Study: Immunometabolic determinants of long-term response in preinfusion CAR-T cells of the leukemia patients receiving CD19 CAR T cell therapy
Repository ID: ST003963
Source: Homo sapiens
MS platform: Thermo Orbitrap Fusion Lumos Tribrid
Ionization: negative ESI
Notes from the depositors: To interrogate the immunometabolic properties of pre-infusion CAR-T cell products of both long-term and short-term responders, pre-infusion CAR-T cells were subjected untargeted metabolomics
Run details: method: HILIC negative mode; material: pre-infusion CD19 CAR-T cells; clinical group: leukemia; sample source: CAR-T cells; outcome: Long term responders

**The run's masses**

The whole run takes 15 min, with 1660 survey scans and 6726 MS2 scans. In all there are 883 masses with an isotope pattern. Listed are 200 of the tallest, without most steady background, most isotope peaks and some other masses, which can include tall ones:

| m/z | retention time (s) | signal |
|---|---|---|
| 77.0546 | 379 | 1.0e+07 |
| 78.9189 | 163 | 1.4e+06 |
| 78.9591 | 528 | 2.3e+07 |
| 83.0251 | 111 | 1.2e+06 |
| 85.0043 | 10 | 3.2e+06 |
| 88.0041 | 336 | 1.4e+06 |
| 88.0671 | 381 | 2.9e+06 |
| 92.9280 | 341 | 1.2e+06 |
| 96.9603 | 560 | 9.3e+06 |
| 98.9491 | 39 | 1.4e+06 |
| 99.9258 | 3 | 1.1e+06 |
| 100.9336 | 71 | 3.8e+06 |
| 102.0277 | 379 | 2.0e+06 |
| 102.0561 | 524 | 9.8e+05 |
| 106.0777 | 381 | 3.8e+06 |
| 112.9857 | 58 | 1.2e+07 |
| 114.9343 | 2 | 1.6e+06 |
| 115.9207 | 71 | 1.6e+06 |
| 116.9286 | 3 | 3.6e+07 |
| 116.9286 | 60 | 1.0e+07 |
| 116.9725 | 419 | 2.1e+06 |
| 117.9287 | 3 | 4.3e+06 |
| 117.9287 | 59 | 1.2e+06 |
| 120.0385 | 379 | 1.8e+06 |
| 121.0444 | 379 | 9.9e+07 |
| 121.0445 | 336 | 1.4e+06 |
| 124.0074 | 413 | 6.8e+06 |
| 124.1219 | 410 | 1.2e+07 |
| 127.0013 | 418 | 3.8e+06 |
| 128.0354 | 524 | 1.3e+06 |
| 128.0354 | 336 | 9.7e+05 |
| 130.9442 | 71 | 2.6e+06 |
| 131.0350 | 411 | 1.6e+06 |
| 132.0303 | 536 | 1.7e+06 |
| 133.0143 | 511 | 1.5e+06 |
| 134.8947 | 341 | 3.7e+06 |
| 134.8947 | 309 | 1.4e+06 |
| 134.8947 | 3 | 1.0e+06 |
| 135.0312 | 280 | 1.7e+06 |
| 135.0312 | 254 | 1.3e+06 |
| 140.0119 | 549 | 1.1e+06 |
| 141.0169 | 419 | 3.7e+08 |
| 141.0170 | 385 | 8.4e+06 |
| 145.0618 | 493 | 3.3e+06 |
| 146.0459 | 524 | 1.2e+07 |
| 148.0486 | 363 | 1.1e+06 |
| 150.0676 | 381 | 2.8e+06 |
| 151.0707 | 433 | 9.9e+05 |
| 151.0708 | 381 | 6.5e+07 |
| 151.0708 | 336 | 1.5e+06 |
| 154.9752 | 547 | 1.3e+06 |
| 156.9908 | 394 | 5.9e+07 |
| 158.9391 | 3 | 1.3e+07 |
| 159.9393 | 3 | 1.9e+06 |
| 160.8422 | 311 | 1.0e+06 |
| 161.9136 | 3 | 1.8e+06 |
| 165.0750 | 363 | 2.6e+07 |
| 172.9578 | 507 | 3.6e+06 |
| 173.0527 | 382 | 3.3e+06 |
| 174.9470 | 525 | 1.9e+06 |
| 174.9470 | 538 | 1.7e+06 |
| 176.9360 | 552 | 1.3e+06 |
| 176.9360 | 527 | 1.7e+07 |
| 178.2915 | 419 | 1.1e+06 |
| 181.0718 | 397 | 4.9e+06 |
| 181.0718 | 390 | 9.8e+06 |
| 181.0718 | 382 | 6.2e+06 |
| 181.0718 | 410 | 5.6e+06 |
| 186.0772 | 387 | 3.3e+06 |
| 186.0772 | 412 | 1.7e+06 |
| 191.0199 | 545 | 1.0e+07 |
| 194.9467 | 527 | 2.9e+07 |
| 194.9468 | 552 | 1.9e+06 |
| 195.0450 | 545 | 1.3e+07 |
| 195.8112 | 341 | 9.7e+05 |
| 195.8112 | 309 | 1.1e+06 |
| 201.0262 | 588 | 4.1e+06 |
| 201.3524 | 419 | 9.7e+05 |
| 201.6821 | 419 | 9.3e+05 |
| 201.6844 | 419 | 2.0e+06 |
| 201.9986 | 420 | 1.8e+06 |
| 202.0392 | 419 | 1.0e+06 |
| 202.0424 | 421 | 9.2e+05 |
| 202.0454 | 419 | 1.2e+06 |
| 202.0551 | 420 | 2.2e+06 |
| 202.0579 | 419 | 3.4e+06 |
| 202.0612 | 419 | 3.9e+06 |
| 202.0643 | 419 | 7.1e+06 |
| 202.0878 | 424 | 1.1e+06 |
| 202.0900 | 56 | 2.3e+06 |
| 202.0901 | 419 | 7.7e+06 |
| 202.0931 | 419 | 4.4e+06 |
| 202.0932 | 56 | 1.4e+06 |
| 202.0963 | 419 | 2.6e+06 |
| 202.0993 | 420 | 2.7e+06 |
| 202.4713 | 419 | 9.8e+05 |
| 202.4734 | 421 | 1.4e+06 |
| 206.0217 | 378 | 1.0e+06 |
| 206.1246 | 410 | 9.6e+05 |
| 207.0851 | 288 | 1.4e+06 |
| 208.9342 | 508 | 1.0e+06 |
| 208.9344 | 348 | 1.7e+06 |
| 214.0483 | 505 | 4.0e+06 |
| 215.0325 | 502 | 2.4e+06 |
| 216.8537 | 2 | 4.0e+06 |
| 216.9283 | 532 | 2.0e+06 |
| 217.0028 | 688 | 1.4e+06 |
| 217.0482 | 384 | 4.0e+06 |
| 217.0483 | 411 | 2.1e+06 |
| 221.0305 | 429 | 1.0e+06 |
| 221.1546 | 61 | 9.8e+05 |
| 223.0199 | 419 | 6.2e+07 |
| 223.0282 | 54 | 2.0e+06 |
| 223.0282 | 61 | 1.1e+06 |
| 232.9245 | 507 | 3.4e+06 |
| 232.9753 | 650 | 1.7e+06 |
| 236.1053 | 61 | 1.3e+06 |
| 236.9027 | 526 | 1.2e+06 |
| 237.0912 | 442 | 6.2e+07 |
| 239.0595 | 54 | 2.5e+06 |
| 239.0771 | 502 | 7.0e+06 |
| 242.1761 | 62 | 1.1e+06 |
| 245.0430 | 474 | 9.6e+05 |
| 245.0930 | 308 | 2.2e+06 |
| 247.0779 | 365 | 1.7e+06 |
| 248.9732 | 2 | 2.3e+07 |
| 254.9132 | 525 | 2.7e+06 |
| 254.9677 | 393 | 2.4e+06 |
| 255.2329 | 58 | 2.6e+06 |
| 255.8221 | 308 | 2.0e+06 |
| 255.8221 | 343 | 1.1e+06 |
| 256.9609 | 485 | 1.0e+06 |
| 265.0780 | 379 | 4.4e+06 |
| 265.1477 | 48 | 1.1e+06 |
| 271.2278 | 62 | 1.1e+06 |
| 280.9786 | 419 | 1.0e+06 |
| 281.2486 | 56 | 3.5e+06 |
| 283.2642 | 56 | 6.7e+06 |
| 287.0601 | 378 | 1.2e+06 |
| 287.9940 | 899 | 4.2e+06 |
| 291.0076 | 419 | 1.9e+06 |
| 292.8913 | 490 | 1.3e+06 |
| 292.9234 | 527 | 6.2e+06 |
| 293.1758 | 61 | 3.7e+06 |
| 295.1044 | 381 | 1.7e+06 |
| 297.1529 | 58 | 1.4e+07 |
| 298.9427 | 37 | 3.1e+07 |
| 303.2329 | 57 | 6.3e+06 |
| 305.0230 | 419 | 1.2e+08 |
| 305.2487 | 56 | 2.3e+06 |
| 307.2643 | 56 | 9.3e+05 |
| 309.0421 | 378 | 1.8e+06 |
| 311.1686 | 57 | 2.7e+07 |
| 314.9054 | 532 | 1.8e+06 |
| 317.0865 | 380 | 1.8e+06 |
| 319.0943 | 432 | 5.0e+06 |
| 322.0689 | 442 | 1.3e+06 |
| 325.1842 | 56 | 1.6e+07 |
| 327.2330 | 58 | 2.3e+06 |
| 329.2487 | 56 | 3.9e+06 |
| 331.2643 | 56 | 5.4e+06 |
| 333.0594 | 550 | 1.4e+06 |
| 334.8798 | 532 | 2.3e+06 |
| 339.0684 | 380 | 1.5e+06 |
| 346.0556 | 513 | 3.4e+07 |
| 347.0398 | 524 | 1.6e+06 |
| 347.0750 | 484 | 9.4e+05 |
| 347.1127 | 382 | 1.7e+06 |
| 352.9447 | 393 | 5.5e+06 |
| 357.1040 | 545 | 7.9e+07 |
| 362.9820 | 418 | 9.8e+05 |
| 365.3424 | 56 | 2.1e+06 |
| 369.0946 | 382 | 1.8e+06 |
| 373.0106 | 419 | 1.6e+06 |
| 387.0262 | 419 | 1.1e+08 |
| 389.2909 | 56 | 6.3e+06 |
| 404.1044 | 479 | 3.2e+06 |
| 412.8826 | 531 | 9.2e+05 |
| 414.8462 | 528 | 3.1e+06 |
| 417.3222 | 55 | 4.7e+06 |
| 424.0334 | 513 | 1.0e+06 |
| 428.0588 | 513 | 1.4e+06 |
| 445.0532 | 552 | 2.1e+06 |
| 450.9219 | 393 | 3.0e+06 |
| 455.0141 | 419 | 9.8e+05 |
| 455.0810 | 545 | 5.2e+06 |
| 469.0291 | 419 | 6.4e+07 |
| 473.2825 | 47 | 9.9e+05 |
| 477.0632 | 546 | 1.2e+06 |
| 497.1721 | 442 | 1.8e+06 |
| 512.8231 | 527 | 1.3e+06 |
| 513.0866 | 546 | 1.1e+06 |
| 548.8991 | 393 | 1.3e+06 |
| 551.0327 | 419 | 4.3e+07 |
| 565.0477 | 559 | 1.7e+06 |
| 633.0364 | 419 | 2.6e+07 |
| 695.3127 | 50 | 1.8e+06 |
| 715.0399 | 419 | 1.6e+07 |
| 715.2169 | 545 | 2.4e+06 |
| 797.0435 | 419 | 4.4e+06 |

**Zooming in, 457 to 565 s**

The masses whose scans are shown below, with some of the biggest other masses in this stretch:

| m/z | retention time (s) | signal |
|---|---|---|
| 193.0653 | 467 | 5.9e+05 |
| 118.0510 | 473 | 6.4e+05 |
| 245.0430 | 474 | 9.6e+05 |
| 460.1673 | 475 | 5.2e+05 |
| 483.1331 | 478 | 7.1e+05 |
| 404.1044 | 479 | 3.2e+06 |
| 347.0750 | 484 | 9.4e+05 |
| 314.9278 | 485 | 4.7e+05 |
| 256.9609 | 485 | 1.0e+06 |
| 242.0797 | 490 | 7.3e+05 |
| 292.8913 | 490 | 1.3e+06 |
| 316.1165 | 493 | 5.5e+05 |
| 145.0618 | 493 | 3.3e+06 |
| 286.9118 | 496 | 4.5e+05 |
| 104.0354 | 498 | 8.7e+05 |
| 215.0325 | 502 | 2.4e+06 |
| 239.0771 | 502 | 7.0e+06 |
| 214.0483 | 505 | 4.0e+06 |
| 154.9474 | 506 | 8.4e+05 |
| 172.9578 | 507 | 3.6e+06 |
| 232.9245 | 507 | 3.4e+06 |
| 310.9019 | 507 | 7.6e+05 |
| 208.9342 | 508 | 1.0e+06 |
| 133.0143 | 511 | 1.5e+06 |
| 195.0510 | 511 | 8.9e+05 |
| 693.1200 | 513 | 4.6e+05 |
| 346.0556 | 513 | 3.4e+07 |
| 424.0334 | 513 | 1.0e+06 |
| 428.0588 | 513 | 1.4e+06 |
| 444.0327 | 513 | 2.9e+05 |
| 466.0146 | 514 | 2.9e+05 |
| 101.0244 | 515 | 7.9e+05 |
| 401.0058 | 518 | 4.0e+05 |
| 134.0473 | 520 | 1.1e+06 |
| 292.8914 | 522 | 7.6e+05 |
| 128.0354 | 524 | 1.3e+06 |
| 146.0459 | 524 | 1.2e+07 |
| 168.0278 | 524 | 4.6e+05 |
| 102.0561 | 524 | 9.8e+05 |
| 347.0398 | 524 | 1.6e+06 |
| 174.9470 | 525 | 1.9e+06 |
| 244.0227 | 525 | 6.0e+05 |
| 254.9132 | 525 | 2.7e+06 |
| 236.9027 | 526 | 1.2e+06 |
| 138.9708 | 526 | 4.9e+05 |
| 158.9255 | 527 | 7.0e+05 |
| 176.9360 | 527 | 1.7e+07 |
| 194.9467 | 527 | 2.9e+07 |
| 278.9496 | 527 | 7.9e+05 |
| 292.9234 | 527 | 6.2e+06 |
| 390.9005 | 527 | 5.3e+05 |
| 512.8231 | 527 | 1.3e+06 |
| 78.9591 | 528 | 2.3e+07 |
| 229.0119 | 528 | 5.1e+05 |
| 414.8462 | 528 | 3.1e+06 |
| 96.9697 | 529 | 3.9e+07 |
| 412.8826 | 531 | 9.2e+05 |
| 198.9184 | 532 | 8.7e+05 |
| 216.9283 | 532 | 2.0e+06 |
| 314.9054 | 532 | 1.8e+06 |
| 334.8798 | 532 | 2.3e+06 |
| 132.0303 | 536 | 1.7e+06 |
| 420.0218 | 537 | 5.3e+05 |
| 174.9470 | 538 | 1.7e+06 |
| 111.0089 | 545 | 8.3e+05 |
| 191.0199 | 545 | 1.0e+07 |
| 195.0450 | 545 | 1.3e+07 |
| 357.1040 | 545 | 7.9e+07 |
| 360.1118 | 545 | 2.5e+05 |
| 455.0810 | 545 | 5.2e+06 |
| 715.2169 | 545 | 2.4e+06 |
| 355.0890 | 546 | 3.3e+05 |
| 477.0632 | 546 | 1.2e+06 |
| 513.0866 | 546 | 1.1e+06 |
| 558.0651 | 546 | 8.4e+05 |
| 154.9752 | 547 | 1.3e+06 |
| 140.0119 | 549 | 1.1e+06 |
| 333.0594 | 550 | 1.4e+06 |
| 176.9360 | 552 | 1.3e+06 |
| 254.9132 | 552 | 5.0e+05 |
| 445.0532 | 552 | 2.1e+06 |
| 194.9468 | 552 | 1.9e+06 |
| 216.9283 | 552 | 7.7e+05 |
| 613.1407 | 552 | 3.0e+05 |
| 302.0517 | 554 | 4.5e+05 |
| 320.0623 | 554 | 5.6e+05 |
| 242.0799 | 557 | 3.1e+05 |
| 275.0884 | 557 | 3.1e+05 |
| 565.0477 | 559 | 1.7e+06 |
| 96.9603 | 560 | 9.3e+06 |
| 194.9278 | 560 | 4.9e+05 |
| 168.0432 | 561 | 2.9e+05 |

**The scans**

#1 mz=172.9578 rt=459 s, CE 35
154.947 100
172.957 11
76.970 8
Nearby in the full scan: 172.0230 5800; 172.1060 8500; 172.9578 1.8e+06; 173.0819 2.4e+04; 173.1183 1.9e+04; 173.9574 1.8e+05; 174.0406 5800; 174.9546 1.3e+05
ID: Likely inorganic or metal-containing ion. Estimated probability 0.80.

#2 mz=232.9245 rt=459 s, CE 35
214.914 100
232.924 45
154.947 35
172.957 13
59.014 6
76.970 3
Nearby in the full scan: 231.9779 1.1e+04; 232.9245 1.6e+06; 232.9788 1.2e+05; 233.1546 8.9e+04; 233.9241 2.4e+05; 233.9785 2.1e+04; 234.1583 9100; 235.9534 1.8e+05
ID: Likely inorganic or metal-containing ion. Estimated probability 0.80.

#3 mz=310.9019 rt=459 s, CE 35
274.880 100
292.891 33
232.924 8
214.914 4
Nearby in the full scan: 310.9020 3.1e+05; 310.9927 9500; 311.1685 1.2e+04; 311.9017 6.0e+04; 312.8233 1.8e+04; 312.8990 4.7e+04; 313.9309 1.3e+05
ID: Neutral losses: H2O to 292.891, 2 H2O to 274.880. Formula: undetermined. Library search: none.

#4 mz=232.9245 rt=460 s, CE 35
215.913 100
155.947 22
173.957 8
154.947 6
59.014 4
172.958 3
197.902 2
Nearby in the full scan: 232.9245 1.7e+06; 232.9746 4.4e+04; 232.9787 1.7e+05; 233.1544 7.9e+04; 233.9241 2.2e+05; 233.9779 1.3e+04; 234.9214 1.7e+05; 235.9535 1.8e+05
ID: Likely inorganic or metal-containing ion. Estimated probability 0.80.

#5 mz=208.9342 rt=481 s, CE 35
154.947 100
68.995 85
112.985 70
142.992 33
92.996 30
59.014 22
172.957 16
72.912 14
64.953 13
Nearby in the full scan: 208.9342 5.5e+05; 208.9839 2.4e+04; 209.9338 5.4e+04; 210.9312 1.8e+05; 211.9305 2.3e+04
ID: Neutral losses: HCl to 172.957. Formula: undetermined. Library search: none.

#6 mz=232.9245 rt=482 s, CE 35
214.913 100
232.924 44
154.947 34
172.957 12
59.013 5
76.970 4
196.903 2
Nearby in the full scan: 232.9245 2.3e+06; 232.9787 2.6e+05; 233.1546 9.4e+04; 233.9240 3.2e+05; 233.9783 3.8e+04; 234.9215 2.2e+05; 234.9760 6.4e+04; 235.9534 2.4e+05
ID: Likely inorganic or metal-containing ion. Estimated probability 0.80.

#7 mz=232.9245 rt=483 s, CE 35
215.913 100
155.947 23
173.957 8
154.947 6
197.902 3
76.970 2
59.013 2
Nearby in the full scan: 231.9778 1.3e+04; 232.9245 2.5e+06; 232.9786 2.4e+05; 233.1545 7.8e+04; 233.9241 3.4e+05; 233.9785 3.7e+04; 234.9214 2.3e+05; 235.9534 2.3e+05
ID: Likely inorganic or metal-containing ion. Estimated probability 0.80.

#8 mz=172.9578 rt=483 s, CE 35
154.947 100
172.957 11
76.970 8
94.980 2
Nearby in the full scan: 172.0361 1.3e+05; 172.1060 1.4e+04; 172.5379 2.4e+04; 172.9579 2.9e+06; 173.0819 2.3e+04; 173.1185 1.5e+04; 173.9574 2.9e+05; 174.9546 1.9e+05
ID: Likely inorganic or metal-containing ion. Estimated probability 0.80.

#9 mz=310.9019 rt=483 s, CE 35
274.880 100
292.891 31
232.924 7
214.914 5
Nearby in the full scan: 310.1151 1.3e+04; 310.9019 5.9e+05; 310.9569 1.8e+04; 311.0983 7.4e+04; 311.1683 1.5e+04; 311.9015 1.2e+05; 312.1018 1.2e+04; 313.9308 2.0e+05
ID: Likely inorganic or metal-containing ion. Estimated probability 0.80.

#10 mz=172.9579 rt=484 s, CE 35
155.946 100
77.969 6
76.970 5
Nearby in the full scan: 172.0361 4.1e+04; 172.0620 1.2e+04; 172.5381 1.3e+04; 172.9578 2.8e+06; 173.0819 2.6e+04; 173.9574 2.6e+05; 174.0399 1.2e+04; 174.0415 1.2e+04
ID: Likely inorganic or metal-containing ion. A better scan would help confirm this. Estimated probability 0.78.

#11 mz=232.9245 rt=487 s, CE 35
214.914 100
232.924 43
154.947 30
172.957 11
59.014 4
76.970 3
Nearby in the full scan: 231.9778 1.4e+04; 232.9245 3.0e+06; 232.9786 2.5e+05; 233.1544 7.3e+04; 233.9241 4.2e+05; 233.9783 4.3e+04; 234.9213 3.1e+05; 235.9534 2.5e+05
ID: Likely inorganic or metal-containing ion. Estimated probability 0.80.

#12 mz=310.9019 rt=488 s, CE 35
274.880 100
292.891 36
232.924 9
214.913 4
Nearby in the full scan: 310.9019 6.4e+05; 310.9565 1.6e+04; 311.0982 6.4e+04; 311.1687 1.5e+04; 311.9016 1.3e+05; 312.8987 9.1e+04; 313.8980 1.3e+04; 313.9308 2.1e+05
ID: Likely inorganic or metal-containing ion. Estimated probability 0.80.

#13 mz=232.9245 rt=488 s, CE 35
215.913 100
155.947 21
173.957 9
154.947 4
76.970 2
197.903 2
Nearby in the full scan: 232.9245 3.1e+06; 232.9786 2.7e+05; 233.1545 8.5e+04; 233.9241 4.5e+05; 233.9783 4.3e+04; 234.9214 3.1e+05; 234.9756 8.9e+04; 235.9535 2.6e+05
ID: Likely inorganic or metal-containing ion. Estimated probability 0.80.

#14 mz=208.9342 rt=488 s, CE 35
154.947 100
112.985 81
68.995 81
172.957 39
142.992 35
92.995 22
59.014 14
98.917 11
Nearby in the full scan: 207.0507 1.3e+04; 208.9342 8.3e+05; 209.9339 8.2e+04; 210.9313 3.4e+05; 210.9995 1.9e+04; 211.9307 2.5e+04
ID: Neutral losses: HCl to 172.957. Formula: undetermined. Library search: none.

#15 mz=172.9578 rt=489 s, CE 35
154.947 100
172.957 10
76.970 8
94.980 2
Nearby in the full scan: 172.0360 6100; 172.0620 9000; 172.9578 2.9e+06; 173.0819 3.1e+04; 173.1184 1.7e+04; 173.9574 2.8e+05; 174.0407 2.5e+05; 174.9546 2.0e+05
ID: Likely inorganic or metal-containing ion. Estimated probability 0.80.

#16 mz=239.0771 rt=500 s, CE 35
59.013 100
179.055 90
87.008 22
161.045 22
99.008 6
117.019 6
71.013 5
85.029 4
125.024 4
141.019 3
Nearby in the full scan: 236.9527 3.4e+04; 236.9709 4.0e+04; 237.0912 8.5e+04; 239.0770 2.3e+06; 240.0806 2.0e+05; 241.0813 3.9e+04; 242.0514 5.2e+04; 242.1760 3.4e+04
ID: Composition C8H15O8-; not identified further. Estimated probability 1.00. Class: Organooxygen compounds.
Fragment ions: 179.055: C6H11O6- (loss of C2H4O2); 161.045: C6H9O5- (loss of C2H6O3); 125.024: C6H5O3-; 117.019: C4H5O4-; 99.008: C4H3O3-; 87.008: C3H3O3-; 85.029: C4H5O2-; 71.013: C3H3O2-; 59.013: C2H3O2-

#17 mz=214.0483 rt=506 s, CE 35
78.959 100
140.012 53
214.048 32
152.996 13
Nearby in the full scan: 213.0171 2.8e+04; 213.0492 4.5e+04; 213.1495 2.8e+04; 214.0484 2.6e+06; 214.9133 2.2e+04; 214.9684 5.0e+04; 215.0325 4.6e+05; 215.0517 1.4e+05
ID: Composition C5H13NO6P-; not identified further. Estimated probability 1.00. Class: Glycerophospholipids.
Fragment ions: 214.048: precursor; 152.996: C3H6O5P- (loss of C2H7NO); 140.012: C2H7NO4P- (loss of C3H6O2); 78.959: O3P-

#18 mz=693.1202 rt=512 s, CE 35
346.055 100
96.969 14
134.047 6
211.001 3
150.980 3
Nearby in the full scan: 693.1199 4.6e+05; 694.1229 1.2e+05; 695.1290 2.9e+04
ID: Composition C20H27N10O14P2-; not identified further. Estimated probability 0.99. Class: Purine nucleotides.
Fragment ions: 134.047: C5H4N5-; 96.969: H2O4P-

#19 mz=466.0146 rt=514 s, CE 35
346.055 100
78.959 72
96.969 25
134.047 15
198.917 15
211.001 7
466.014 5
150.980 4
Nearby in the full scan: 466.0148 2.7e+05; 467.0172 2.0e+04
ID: Tentative composition C10H15N5NaO11P2-. This ion alone may not settle the call.

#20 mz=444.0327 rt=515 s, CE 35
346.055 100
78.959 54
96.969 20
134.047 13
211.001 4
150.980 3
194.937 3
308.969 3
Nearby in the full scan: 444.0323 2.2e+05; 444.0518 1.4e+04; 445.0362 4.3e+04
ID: Tentative composition C10H16N5O11P2-. Estimated probability 0.79.
Fragment ions: 346.055: C10H13N5O7P- (loss of H3PO4); 211.001: C5H8O7P-; 134.047: C5H4N5-; 96.969: H2O4P-; 78.959: O3P-

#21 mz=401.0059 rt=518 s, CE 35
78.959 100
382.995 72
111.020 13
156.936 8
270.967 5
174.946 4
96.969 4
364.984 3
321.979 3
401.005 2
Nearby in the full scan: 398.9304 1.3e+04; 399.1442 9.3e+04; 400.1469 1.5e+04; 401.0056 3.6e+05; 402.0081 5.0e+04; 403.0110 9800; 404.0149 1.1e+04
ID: Neutral losses: H2O to 382.995. Ranked ion formulas (unconfirmed): C12H11N4O8P2- 0.63. Top candidate: [M-H]- of C12H12N4O8P2. If C12H11N4O8P2-: fragments: 382.995 C12H9N4O7P2-, 270.967 C8H5N2O5P2-, 174.946 C3HN2O3P2-, 111.020 C4H3N2O2-, 78.959 O3P-. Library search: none.

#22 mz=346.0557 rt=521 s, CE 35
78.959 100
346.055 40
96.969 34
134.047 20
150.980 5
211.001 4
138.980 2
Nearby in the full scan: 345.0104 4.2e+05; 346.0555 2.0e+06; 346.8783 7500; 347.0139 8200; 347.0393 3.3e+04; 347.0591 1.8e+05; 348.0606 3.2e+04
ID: Putatively adenosine 5'-monophosphate (C10H14N5O7P, [M-H]-): Nc1ncnc2c1ncn2C1OC(COP(=O)(O)O)C(O)C1O Ambiguous: 2'-Deoxyguanosine 5'-monophosphate (Nc1nc(=O)c2ncn(C3CC(O)C(COP(=O)(O)O)O3)c2[nH]1) fits too. Compound class: Nucleosides, nucleotides, and analogues > Purine nucleotides.
Fragment ions: 346.055: precursor; 211.001: C5H8O7P-; 150.980: C3H4O5P-; 138.980: C2H4O5P-; 134.047: C5H4N5-; 96.969: H2O4P-; 78.959: O3P-

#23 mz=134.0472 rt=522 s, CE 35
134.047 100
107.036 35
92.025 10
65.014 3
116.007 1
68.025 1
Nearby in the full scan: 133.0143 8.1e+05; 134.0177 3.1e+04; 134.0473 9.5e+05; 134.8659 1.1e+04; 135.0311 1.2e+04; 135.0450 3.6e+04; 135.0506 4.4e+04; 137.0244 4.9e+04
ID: Composition C5H4N5-; not identified further. Estimated probability 1.00.
Fragment ions: 134.047: precursor; 107.036: C4H3N4- (loss of HCN); 92.025: C4H2N3- (loss of CH2N2); 65.014: C3HN2- (loss of C2H3N3)

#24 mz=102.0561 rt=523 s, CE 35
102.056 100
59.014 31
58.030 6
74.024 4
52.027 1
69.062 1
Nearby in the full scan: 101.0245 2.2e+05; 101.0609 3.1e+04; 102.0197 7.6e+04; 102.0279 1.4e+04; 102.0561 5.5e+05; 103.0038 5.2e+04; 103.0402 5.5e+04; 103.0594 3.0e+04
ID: Composition C4H8NO2-; not identified further. Estimated probability 1.00. Class: Carboxylic acids and derivatives. May be an in-source fragment.
Fragment ions: 102.056: precursor; 74.024: C2H4NO2- (loss of C2H4); 59.014: C2H3O2- (loss of C2H5N); 58.030: C2H4NO- (loss of C2H4O)

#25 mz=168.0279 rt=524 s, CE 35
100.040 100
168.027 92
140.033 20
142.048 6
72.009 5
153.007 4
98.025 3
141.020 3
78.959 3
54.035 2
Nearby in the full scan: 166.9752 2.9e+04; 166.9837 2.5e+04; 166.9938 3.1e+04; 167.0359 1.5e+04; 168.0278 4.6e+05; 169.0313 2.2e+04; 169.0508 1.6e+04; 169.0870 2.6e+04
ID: Composition C5H7NNaO4-; not identified further. This ion alone may not settle the call. Estimated probability 0.97.
Fragment ions: 168.027: precursor; 140.033: C4H7NNaO3- (loss of CO); 100.040: C4H6NO2- (loss of CHNaO2); 72.009: C2H2NO2- (loss of C3H5NaO2)

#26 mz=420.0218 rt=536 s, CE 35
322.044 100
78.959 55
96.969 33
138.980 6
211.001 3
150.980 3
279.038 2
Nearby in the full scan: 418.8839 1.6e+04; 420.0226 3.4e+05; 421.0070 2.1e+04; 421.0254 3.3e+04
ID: C9H16N3O12P2- fits the precursor's mass; [M-H]- of C9H17N3O12P2. Structure not assigned.
Fragment ions: 322.044: C9H13N3O8P- (loss of H3PO4); 138.980: C2H4O5P-; 96.969: H2O4P-; 78.959: O3P-

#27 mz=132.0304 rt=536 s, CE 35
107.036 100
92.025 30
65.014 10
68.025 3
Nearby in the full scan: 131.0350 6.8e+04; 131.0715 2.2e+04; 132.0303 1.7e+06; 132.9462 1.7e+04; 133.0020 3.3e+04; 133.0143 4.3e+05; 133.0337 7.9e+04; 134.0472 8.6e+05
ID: Composition C4H6NO4-; not identified further. A better scan would help confirm this. Some main peaks are unassigned, so the spectrum may be mixed.

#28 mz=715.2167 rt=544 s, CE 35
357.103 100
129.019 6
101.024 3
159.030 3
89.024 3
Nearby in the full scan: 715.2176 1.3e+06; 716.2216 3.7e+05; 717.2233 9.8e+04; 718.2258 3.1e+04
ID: Composition C24H43O24-; not identified further. Estimated probability 0.92.
Fragment ions: 357.103: C12H21O12-; 129.019: C5H5O4-

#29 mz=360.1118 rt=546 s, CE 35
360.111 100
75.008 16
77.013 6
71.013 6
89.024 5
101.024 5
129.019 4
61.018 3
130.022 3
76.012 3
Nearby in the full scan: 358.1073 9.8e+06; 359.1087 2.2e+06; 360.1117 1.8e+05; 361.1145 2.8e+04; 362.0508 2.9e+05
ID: Fragments with one fitting formula: 129.019 C5H5O4-, 101.024 C4H5O3-, 89.024 C3H5O3-, 75.008 C2H3O3-, 71.013 C3H3O2-. Formula: undetermined. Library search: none.

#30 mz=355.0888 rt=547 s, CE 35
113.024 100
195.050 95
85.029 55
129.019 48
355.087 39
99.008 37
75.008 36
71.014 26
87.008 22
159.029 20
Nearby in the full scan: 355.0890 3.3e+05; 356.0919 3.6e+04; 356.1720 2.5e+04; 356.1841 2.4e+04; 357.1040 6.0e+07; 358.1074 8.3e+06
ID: Composition C12H19O12-; not identified further. Estimated probability 0.97.
Fragment ions: 355.087: precursor; 195.050: C6H11O7-; 159.029: C6H7O5-; 129.019: C5H5O4-; 113.024: C5H5O3-; 99.008: C4H3O3-; 87.008: C3H3O3-; 85.029: C4H5O2-; 75.008: C2H3O3-; 71.014: C3H3O2-

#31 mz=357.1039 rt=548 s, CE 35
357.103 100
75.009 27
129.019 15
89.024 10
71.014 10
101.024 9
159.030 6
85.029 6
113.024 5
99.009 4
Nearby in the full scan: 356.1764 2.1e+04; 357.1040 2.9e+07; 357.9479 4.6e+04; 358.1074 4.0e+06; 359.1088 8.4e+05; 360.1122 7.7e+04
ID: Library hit: Lactobionic acid; C12H22O12; [M-H]-; O=C(O)C(O)C(O)C(OC1OC(CO)C(O)C(O)C1O)C(O)CO. Regioisomers cannot be ruled out by MS2. Compound class: Fatty Acyls.
Fragment ions: 357.103: precursor; 159.030: C6H7O5-; 129.019: C5H5O4-; 113.024: C5H5O3-; 101.024: C4H5O3-; 99.009: C4H3O3-; 89.024: C3H5O3-; 85.029: C4H5O2-; 75.009: C2H3O3-; 71.014: C3H3O2-

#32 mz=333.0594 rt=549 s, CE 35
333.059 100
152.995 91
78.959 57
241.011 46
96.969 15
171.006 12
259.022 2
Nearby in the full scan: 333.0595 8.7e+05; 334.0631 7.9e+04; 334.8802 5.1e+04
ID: Likely formula C9H19O11P ([M-H]-, ion C9H18O11P-). Estimated probability 1.00. Class: Glycerophospholipids.
Fragment ions: 333.059: precursor; 241.011: C6H10O8P- (loss of C3H8O3); 171.006: C3H8O6P-; 152.995: C3H6O5P-; 96.969: H2O4P-; 78.959: O3P-
Structure candidates for C9H19O11P [M-H]-, most likely first: Glycerylphosphoinositol, O=P(O)(OCC(O)CO)OC1C(O)C(O)C(O)C(O)C1O, p=0.49; O=P(O)(OCC(O)CO)OC1OC(CO)C(O)C(O)C1O, p=0.07; O=P(O)(OC(CO)CO)OC1C(O)C(O)C(O)C(O)C1O (in silico), p=0.03; something else, p=0.41

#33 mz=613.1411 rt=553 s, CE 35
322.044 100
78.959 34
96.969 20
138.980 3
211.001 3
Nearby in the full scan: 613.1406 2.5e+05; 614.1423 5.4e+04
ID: Likely CMP-N-acetyl-beta-neuraminate, CC(=O)NC1C(O)CC(OP(=O)(O)OCC2OC(n3ccc(N)nc3=O)C(O)C2O)(C(=O)O)OC1C(O)C(O)CO (C20H31N4O16P, [M-H]-). Estimated probability 0.76. Class: Pyrimidine nucleotides.
Fragment ions: 322.044: C9H13N3O8P-; 96.969: H2O4P- dihydrogen phosphate; 78.959: O3P- metaphosphate
Structure candidates for C20H31N4O16P [M-H]-, most likely first: CMP-N-acetyl-beta-neuraminate, CC(=O)NC1C(O)CC(OP(=O)(O)OCC2OC(n3ccc(N)nc3=O)C(O)C2O)(C(=O)O)OC1C(O)C(O)CO, p=0.76; something else, p=0.24

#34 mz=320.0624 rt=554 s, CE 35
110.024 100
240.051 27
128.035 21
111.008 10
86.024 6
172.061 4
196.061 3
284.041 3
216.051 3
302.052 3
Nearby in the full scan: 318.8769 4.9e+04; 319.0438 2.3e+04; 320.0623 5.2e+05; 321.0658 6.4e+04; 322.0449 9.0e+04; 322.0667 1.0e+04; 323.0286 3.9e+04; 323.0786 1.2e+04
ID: Tentatively O=C(O)CCC(NC(=O)C(O)(CC(=O)O)CC(=O)O)C(=O)O or a related isomer (C11H15NO10, [M-H]-). Estimated probability 0.51. Class: Carboxylic acids and derivatives.
Fragment ions: 240.051: C10H10NO6- (loss of CH4O4); 128.035: C5H6NO3-; 111.008: C5H3O3-; 110.024: C5H4NO2-; 86.024: C3H4NO2-

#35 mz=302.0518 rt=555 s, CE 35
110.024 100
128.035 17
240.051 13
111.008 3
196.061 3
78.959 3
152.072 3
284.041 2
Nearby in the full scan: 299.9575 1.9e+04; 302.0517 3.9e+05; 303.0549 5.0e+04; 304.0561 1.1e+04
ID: Elutes with scan 34, and the two masses fit one molecule, C11H15NO10, as [M-H]- there and [M-H-H2O]- here. So this ion is probably C11H12NO9-.
Fragment ions: 240.051: C10H10NO6- (loss of CH2O3); 128.035: C5H6NO3-; 110.024: C5H4NO2-
Structure candidates for C11H13NO9 [M-H]-, most likely first: O=C(O)CCC(C(=O)O)N1C(=O)CC(O)(CC(=O)O)C1=O, p=0.12; O=C(O)C=C(CC(=O)NC(CCC(=O)O)C(=O)O)C(=O)O (in silico), p=0.11; something else, p=0.77

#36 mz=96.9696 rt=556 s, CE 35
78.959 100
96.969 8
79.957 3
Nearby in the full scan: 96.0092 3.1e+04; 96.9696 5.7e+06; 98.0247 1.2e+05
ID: Composition H2O4P-; not identified further. May be an in-source fragment. Estimated probability 0.95.
Fragment ions: 96.969: precursor; 78.959: O3P- (loss of H2O)

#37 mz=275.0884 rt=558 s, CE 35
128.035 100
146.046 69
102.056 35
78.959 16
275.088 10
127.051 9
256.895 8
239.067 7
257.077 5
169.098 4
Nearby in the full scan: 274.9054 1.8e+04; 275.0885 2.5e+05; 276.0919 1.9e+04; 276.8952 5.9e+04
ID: Composition C10H15N2O7-; not identified further. Estimated probability 1.00. Class: Carboxylic acids and derivatives.
Fragment ions: 275.088: precursor; 257.077: C10H13N2O6- (loss of H2O); 239.067: C10H11N2O5- (loss of 2 H2O); 146.046: C5H8NO4-; 128.035: C5H6NO3-; 127.051: C5H7N2O2-; 102.056: C4H8NO2-

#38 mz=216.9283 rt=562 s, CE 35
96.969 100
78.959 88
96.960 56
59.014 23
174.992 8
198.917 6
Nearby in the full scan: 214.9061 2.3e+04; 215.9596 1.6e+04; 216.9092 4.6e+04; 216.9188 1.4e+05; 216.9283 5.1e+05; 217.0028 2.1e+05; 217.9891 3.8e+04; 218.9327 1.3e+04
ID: Likely inorganic or metal-containing ion. Estimated probability 0.80.

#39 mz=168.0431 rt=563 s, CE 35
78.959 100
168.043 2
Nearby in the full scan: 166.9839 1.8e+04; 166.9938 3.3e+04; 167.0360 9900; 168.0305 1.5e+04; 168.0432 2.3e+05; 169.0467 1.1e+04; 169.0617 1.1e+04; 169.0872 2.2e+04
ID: Likely formula C4H12NO4P ([M-H]-, ion C4H11NO4P-). Estimated probability 0.94.
Fragment ions: 168.043: precursor; 78.959: O3P- (loss of C4H11NO)
Structure candidates for C4H12NO4P [M-H]-, most likely first: Demanyl phosphate, CN(C)CCOP(=O)(O)O, p=0.16; something else, p=0.84

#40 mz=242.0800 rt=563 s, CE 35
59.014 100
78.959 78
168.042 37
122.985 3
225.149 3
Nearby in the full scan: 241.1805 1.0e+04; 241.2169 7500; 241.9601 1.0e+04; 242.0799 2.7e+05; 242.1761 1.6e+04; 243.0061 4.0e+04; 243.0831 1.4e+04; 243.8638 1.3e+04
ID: Composition C7H17NO6P-; not identified further. Estimated probability 0.95.
Fragment ions: 168.042: C4H11NO4P- (loss of C3H6O2); 78.959: O3P-; 59.014: C2H3O2-

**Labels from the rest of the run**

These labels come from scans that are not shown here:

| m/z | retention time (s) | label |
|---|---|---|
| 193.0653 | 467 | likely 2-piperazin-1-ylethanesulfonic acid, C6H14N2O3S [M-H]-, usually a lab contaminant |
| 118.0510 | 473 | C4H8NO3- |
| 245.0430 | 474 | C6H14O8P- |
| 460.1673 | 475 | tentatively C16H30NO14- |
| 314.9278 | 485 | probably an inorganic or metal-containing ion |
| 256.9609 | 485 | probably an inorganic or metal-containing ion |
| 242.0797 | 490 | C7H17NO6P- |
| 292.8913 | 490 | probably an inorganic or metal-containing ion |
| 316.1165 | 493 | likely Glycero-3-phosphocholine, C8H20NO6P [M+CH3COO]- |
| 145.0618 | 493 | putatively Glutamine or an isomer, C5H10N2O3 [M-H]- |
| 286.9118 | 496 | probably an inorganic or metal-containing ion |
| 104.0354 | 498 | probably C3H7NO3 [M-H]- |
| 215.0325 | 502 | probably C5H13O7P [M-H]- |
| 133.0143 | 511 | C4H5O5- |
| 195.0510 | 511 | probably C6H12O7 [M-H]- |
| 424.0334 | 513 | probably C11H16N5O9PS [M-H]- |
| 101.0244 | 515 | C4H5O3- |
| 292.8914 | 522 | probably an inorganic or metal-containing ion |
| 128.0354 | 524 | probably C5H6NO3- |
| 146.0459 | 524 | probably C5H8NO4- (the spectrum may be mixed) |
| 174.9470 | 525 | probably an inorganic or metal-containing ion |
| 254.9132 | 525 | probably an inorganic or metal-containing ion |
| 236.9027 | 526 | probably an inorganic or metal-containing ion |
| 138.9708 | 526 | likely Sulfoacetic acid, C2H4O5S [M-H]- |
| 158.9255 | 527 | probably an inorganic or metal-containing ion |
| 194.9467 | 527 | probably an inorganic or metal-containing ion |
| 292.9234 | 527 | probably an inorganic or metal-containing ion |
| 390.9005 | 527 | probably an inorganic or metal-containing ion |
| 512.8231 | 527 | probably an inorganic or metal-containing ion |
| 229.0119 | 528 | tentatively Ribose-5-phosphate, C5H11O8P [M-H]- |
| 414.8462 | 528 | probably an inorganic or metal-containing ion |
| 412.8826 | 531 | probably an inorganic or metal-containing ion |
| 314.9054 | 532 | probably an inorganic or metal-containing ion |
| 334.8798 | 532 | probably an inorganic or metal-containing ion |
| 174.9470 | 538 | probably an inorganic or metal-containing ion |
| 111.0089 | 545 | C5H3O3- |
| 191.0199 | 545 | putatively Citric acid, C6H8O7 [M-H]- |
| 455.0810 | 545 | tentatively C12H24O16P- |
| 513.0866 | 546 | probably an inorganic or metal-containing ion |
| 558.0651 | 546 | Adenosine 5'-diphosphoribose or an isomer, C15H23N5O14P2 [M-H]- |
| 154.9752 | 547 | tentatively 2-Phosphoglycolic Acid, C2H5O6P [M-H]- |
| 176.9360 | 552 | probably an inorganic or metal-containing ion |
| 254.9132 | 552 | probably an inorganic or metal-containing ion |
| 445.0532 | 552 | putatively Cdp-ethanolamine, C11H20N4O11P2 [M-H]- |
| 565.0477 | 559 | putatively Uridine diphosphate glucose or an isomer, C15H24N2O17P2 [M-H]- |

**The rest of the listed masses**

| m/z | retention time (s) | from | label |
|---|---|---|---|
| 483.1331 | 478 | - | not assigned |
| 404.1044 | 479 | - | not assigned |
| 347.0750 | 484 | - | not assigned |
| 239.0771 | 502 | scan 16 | C8H15O8- |
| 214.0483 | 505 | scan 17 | C5H13NO6P- |
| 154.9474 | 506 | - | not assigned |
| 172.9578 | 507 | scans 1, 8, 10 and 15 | probably an inorganic or metal-containing ion |
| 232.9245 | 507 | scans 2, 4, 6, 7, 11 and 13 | probably an inorganic or metal-containing ion |
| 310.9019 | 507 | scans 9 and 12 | probably an inorganic or metal-containing ion |
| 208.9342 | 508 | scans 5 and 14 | not assigned |
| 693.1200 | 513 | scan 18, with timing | probably [2M-H]- of the molecule that gives 346.0556 (putatively adenosine 5'-monophosphate or an isomer) |
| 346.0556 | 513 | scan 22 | putatively adenosine 5'-monophosphate or an isomer, C10H14N5O7P [M-H]- |
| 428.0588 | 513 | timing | probably [M-H+CH3COONa]- of the molecule that gives 346.0556 (putatively adenosine 5'-monophosphate or an isomer) |
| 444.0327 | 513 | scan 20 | tentatively C10H16N5O11P2- |
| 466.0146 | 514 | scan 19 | tentatively C10H15N5NaO11P2- |
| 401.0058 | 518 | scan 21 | not assigned |
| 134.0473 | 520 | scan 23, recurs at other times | C5H4N5- (perhaps background, or a peak's tail) |
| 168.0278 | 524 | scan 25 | probably C5H7NNaO4- |
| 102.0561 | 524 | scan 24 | C4H8NO2- |
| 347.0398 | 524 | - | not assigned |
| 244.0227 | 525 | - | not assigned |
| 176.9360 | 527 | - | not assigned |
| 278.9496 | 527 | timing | probably [2M-H]- of the molecule that gives 138.9708 (likely Sulfoacetic acid) |
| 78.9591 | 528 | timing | probably an in-source fragment of the molecule that gives 96.9697 (H2O4P-) |
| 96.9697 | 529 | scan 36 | probably H2O4P- |
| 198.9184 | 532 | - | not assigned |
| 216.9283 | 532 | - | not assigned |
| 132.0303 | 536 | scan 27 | probably C4H6NO4- (the spectrum may be mixed) |
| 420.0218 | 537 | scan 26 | probably C9H17N3O12P2 [M-H]- |
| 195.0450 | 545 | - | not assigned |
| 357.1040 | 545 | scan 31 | putatively Lactobionic acid or an isomer, C12H22O12 [M-H]- |
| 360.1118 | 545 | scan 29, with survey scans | probably an isotope peak of 357.1040 |
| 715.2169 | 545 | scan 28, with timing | probably [2M-H]- of the molecule that gives 357.1040 (putatively Lactobionic acid or an isomer) |
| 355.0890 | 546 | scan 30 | C12H19O12- |
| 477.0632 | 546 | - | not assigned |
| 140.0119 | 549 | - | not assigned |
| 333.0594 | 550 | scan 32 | probably C9H19O11P [M-H]- |
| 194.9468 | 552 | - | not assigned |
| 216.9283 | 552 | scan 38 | probably an inorganic or metal-containing ion |
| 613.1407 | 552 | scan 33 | likely CMP-N-acetyl-beta-neuraminate, C20H31N4O16P [M-H]- |
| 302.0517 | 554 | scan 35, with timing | probably [M-H-H2O]- of the molecule that gives 320.0623 (tentatively O=C(O)CCC(NC(=O)C(O)(CC(=O)O)CC(=O)O)C(=O)O or an isomer) |
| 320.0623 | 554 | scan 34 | tentatively O=C(O)CCC(NC(=O)C(O)(CC(=O)O)CC(=O)O)C(=O)O or an isomer, C11H15NO10 [M-H]- |
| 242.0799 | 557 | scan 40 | C7H17NO6P- |
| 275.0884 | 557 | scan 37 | C10H15N2O7- |
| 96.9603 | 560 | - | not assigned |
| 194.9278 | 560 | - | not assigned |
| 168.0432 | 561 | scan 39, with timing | C4H11NO4P-, probably an in-source fragment of the molecule that gives 242.0799 (C7H17NO6P-) |

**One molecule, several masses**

- At 513 s, 3 masses probably come from one molecule, putatively adenosine 5'-monophosphate or an isomer (C10H14N5O7P): 346.0556 [M-H]-, 428.0588 [M-H+CH3COONa]- and 693.1200 [2M-H]-.
- At 526 s, 2 masses probably come from one molecule, likely Sulfoacetic acid (C2H4O5S): 138.9708 [M-H]- and 278.9496 [2M-H]-.
- At 545 s, 2 masses probably come from one molecule, putatively Lactobionic acid or an isomer (C12H22O12): 357.1040 [M-H]- and 715.2169 [2M-H]-.
- At 554 s, 2 masses probably come from one molecule, tentatively O=C(O)CCC(NC(=O)C(O)(CC(=O)O)CC(=O)O)C(=O)O or an isomer (C11H15NO10): 320.0623 [M-H]- and 302.0517 [M-H-H2O]-.